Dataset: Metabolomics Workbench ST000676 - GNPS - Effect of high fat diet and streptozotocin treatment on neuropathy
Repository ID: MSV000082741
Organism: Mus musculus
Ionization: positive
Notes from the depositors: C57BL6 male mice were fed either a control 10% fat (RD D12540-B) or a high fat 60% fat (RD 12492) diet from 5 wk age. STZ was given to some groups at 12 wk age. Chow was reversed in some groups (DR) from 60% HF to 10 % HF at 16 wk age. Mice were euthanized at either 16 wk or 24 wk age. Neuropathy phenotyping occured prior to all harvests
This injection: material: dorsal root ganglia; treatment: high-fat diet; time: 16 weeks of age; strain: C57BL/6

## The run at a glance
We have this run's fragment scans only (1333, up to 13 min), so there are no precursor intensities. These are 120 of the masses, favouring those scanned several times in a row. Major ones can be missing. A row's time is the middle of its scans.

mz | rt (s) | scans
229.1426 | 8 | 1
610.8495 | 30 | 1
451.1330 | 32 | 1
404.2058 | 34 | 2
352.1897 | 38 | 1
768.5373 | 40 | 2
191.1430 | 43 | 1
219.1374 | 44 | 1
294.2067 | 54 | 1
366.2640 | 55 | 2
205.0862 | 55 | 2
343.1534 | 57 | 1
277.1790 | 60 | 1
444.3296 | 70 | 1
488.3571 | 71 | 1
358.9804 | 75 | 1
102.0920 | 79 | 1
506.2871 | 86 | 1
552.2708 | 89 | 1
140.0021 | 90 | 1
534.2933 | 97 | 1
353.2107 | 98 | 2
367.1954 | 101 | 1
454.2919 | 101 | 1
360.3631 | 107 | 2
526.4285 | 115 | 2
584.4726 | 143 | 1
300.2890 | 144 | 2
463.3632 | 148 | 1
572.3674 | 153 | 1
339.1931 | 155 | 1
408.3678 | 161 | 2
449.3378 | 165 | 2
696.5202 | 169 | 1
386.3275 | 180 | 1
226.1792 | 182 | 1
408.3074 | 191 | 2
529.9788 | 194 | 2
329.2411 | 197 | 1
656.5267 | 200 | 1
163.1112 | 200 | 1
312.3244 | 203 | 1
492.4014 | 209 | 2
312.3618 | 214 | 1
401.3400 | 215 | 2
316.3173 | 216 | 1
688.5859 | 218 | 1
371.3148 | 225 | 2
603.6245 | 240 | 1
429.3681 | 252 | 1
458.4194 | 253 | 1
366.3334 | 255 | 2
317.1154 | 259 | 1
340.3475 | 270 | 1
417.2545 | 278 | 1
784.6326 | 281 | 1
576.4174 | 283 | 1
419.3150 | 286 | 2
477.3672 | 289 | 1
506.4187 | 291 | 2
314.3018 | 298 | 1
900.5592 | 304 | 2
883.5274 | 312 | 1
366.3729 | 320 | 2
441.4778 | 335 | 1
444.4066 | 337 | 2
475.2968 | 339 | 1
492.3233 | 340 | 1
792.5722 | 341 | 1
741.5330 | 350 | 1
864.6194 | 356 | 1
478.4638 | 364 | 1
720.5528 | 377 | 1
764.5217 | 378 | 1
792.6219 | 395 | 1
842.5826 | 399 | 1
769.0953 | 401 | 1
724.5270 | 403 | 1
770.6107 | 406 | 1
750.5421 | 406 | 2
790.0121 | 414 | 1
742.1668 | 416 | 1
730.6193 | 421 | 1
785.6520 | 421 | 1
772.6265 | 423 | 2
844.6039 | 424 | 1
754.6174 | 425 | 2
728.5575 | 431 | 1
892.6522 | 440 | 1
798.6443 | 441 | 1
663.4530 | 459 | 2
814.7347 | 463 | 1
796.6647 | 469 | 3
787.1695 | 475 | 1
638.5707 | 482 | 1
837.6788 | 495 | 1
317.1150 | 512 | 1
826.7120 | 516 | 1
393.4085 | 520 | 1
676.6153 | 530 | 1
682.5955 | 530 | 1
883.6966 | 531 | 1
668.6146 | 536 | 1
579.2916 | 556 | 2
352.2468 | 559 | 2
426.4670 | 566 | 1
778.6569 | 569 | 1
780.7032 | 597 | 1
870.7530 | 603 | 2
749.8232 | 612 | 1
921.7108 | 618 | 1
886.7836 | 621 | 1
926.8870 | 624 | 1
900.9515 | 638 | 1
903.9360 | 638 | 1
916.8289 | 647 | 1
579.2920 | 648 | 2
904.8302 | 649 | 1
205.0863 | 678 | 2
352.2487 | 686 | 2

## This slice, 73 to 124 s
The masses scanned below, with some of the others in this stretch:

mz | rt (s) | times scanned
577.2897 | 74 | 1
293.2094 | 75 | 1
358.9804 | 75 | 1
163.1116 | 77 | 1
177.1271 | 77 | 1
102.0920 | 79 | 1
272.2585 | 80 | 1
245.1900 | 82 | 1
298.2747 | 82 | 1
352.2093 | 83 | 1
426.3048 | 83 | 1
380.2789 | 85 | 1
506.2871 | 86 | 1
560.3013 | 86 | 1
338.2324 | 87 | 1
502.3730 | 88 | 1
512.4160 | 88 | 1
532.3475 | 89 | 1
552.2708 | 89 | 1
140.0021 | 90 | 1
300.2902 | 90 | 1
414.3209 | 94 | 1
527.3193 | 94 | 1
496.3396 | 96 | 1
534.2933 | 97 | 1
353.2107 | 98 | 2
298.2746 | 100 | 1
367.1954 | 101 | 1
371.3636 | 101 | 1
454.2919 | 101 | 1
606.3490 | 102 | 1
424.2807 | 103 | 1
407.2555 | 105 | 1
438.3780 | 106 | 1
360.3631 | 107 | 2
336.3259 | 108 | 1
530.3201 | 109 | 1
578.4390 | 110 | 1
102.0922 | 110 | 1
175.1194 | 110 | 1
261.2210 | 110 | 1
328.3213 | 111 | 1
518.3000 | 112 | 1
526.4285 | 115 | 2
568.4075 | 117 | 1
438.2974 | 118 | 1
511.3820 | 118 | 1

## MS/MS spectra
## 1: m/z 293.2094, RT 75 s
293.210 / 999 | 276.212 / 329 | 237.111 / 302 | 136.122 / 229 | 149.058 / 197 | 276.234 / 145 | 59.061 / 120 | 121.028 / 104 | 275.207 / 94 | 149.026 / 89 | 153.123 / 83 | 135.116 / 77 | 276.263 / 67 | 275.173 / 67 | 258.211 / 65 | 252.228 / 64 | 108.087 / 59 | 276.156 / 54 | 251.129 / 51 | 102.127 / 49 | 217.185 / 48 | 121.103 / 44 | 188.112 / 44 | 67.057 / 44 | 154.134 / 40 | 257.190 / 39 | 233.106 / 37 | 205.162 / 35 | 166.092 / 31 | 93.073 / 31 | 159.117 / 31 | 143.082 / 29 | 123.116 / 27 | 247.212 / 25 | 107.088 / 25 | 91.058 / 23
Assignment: Mass differences fit 2 H2O to 257.190. Low-mass fragments fit 159.117 C12H15+, 123.116 C9H15+, 102.127 C6H16N+, 59.061 C2H7N2+.

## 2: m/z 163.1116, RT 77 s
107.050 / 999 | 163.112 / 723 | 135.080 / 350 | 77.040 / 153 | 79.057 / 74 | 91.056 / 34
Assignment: Ion formula C11H15O+; adduct and structure open. This scan alone may not settle the call.

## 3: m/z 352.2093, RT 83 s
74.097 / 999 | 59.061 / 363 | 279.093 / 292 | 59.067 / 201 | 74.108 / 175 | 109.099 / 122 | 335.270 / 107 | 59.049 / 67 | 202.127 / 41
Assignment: Low-mass fragments fit 74.097 C4H12N+, 59.061 C2H7N2+, 59.049 C3H7O+.

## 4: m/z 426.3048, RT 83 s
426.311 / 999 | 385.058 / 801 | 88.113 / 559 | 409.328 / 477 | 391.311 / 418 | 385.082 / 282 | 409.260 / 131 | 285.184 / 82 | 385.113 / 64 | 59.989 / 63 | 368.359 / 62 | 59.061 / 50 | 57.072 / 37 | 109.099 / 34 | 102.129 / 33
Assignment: Low-mass fragments fit 88.113 C5H14N+, 59.061 C2H7N2+.

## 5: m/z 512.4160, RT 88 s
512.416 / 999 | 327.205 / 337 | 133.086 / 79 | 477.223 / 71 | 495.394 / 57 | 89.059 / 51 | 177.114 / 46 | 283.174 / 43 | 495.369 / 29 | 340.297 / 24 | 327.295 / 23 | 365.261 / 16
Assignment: Ion formula probably C26H58NO8+. This scan alone may not settle the call.

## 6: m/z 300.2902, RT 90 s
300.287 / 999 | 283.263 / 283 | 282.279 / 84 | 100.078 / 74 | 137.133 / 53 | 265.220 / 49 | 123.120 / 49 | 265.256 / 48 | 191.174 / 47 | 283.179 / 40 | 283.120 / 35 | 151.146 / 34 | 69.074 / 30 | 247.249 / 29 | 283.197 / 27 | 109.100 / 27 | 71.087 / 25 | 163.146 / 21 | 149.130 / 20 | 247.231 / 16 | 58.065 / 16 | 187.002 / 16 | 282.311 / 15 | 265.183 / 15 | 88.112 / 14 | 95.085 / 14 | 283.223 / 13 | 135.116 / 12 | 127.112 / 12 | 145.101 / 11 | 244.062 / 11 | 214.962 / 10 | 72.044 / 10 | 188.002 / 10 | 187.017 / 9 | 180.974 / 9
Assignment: Mass differences fit H2O to 282.279. Candidate ion formulas, none certain: C18H38NO2+ 0.79. If right, neutral C18H37NO2, [M+H]+. If C18H38NO2+: peaks explained: 283.263 C18H35O2+, 282.279 C18H36NO+, 137.133 C10H17+, 127.112 C8H15O+, 95.085 C7H11+, 88.112 C5H14N+, 58.065 C3H8N+.

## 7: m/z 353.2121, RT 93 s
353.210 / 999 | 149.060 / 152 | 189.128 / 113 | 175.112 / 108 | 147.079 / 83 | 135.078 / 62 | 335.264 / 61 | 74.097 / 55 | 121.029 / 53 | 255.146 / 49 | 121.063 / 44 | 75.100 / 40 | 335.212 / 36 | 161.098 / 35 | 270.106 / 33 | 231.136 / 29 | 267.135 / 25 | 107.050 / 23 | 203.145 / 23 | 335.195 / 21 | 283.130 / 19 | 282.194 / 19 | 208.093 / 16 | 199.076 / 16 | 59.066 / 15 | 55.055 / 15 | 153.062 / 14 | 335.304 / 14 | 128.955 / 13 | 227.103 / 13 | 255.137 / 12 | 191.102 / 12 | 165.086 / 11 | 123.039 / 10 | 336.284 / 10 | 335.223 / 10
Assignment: Ion formula probably C23H29O3+. This scan alone may not settle the call.

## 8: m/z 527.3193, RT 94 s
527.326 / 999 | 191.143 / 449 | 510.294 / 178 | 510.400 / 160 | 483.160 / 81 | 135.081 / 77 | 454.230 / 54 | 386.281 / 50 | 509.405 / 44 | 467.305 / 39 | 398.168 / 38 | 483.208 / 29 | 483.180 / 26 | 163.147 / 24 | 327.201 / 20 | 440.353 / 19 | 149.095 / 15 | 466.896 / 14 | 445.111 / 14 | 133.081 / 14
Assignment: Mass differences fit NH3 to 510.294. Low-mass fragments fit 135.081 C9H11O+.

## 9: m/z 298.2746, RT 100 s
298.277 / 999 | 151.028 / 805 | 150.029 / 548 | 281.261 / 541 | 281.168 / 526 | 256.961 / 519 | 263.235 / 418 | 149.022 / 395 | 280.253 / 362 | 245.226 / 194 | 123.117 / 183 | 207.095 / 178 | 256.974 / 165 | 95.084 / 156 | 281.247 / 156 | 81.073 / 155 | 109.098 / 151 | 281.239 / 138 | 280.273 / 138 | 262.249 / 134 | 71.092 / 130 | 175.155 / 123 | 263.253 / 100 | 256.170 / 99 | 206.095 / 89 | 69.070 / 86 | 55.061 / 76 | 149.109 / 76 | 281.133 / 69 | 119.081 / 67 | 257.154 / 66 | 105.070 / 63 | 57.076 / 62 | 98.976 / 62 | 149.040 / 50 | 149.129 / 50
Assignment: Ion formula probably C18H36NO2+.

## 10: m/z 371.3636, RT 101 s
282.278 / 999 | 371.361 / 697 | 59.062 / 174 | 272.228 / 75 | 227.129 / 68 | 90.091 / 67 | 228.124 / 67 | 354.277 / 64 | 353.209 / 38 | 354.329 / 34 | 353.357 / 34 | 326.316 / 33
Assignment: Low-mass fragments fit 90.091 C4H12NO+. Candidate ion formulas, none certain: C22H47N2O2+ 0.24.

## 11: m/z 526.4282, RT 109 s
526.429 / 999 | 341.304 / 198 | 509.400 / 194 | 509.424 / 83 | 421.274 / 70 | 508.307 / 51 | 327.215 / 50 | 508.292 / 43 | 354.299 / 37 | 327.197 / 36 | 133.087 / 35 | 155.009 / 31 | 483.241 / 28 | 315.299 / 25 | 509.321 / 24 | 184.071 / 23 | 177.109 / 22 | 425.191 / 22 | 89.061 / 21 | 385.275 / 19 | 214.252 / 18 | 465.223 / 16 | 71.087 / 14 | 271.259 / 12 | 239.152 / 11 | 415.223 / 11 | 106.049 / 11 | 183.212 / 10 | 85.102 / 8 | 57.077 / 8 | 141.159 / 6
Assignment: Ion formula probably C27H60NO8+. This scan alone may not settle the call.

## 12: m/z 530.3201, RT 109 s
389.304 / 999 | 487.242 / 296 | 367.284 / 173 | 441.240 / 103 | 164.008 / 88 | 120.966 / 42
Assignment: lysophosphatidylethanolamine; LPE 22:4; C27H48NO7P; [M+H]+.
Fragment ions: 441.240 C23H38O6P+ | 389.304 C25H41O3+ | 367.284 C22H39O4+

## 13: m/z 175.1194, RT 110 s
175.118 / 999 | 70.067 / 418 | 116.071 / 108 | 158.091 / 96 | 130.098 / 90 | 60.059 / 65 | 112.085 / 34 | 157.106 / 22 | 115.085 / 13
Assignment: [M+H]+ of Arginine (C6H14N4O2); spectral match. N=C(N)NCCCC(N)C(=O)O. Belongs to Organic acids and derivatives / Carboxylic acids and derivatives.
Fragment ions: 175.118 precursor | 158.091 C6H12N3O2+ | 130.098 C5H12N3O+ | 116.071 C5H10NO2+

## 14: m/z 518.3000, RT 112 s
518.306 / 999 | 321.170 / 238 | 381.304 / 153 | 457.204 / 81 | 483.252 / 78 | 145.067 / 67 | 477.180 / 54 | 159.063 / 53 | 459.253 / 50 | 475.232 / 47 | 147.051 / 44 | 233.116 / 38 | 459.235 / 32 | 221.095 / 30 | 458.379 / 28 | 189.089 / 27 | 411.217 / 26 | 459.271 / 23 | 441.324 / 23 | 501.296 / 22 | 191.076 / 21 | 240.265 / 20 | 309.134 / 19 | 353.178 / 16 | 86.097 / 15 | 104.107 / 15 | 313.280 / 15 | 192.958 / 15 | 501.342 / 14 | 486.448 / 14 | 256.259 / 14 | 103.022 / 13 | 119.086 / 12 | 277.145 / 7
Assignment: Low-mass fragments fit 104.107 C5H14NO+, 86.097 C5H12N+.

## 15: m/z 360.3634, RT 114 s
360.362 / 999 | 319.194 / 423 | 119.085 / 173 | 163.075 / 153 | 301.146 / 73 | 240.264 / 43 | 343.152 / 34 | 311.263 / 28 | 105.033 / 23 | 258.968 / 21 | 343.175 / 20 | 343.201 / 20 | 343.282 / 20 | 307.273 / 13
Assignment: Ion formula probably C25H46N+.

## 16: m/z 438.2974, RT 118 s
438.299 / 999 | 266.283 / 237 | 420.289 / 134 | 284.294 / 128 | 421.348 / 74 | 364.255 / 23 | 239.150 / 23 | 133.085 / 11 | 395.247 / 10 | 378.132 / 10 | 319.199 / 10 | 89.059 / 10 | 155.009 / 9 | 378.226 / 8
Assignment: Level 3: C21H44NO6P | [M+H]+ | LPE O-16:1 or isomer.
Fragment ions: 438.299 precursor | 420.289 C21H43NO5P+ | 284.294 C18H38NO+ | 266.283 C18H36N+

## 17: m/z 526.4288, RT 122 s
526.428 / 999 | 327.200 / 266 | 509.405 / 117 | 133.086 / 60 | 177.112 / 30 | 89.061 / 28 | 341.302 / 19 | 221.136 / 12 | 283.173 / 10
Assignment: C27H60NO8+; most likely C27H56O8 as [M+NH4]+. No structure assigned. Class: Organooxygen compounds.
Fragment ions: 526.428 precursor | 509.405 C27H57O8+ | 327.200 C14H31O8+

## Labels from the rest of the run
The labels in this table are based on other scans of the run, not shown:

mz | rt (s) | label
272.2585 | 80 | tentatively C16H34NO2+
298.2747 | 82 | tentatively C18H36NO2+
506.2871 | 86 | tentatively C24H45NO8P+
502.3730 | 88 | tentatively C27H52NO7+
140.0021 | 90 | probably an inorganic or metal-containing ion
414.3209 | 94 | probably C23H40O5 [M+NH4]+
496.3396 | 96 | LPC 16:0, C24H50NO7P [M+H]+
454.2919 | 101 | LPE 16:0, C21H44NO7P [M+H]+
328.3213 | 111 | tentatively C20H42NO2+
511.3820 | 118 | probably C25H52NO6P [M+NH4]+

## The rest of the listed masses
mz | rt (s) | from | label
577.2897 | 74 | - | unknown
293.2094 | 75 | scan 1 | unknown
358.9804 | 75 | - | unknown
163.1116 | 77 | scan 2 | probably C11H15O+
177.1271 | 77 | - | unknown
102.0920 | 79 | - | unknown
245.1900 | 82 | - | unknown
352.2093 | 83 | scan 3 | unknown
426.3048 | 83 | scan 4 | unknown
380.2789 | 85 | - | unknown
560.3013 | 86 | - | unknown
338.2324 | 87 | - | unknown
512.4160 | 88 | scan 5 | tentatively C26H58NO8+
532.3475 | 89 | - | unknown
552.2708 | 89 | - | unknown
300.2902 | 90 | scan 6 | unknown
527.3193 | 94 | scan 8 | unknown
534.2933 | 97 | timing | probably [M+K]+ of the molecule that gives 496.3396 (LPC 16:0)
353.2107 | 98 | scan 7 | tentatively C23H29O3+
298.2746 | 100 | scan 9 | tentatively C18H36NO2+
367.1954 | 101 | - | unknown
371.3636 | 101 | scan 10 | unknown
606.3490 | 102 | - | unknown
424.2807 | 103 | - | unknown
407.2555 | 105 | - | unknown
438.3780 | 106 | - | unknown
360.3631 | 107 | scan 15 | tentatively C25H46N+
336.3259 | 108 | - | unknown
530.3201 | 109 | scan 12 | LPE 22:4, C27H48NO7P [M+H]+
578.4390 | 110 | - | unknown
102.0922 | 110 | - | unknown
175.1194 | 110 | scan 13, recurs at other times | putatively Arginine, C6H14N4O2 [M+H]+ (perhaps background, or a peak's tail)
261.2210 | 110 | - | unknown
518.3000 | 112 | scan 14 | unknown
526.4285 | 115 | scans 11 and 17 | probably C27H56O8 [M+NH4]+
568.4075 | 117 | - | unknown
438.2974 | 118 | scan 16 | tentatively LPE O-16:1 or an isomer, C21H44NO6P [M+H]+

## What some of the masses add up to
- At 96 s, 2 masses probably come from one molecule, LPC 16:0 (C24H50NO7P): 496.3396 [M+H]+ and 534.2933 [M+K]+.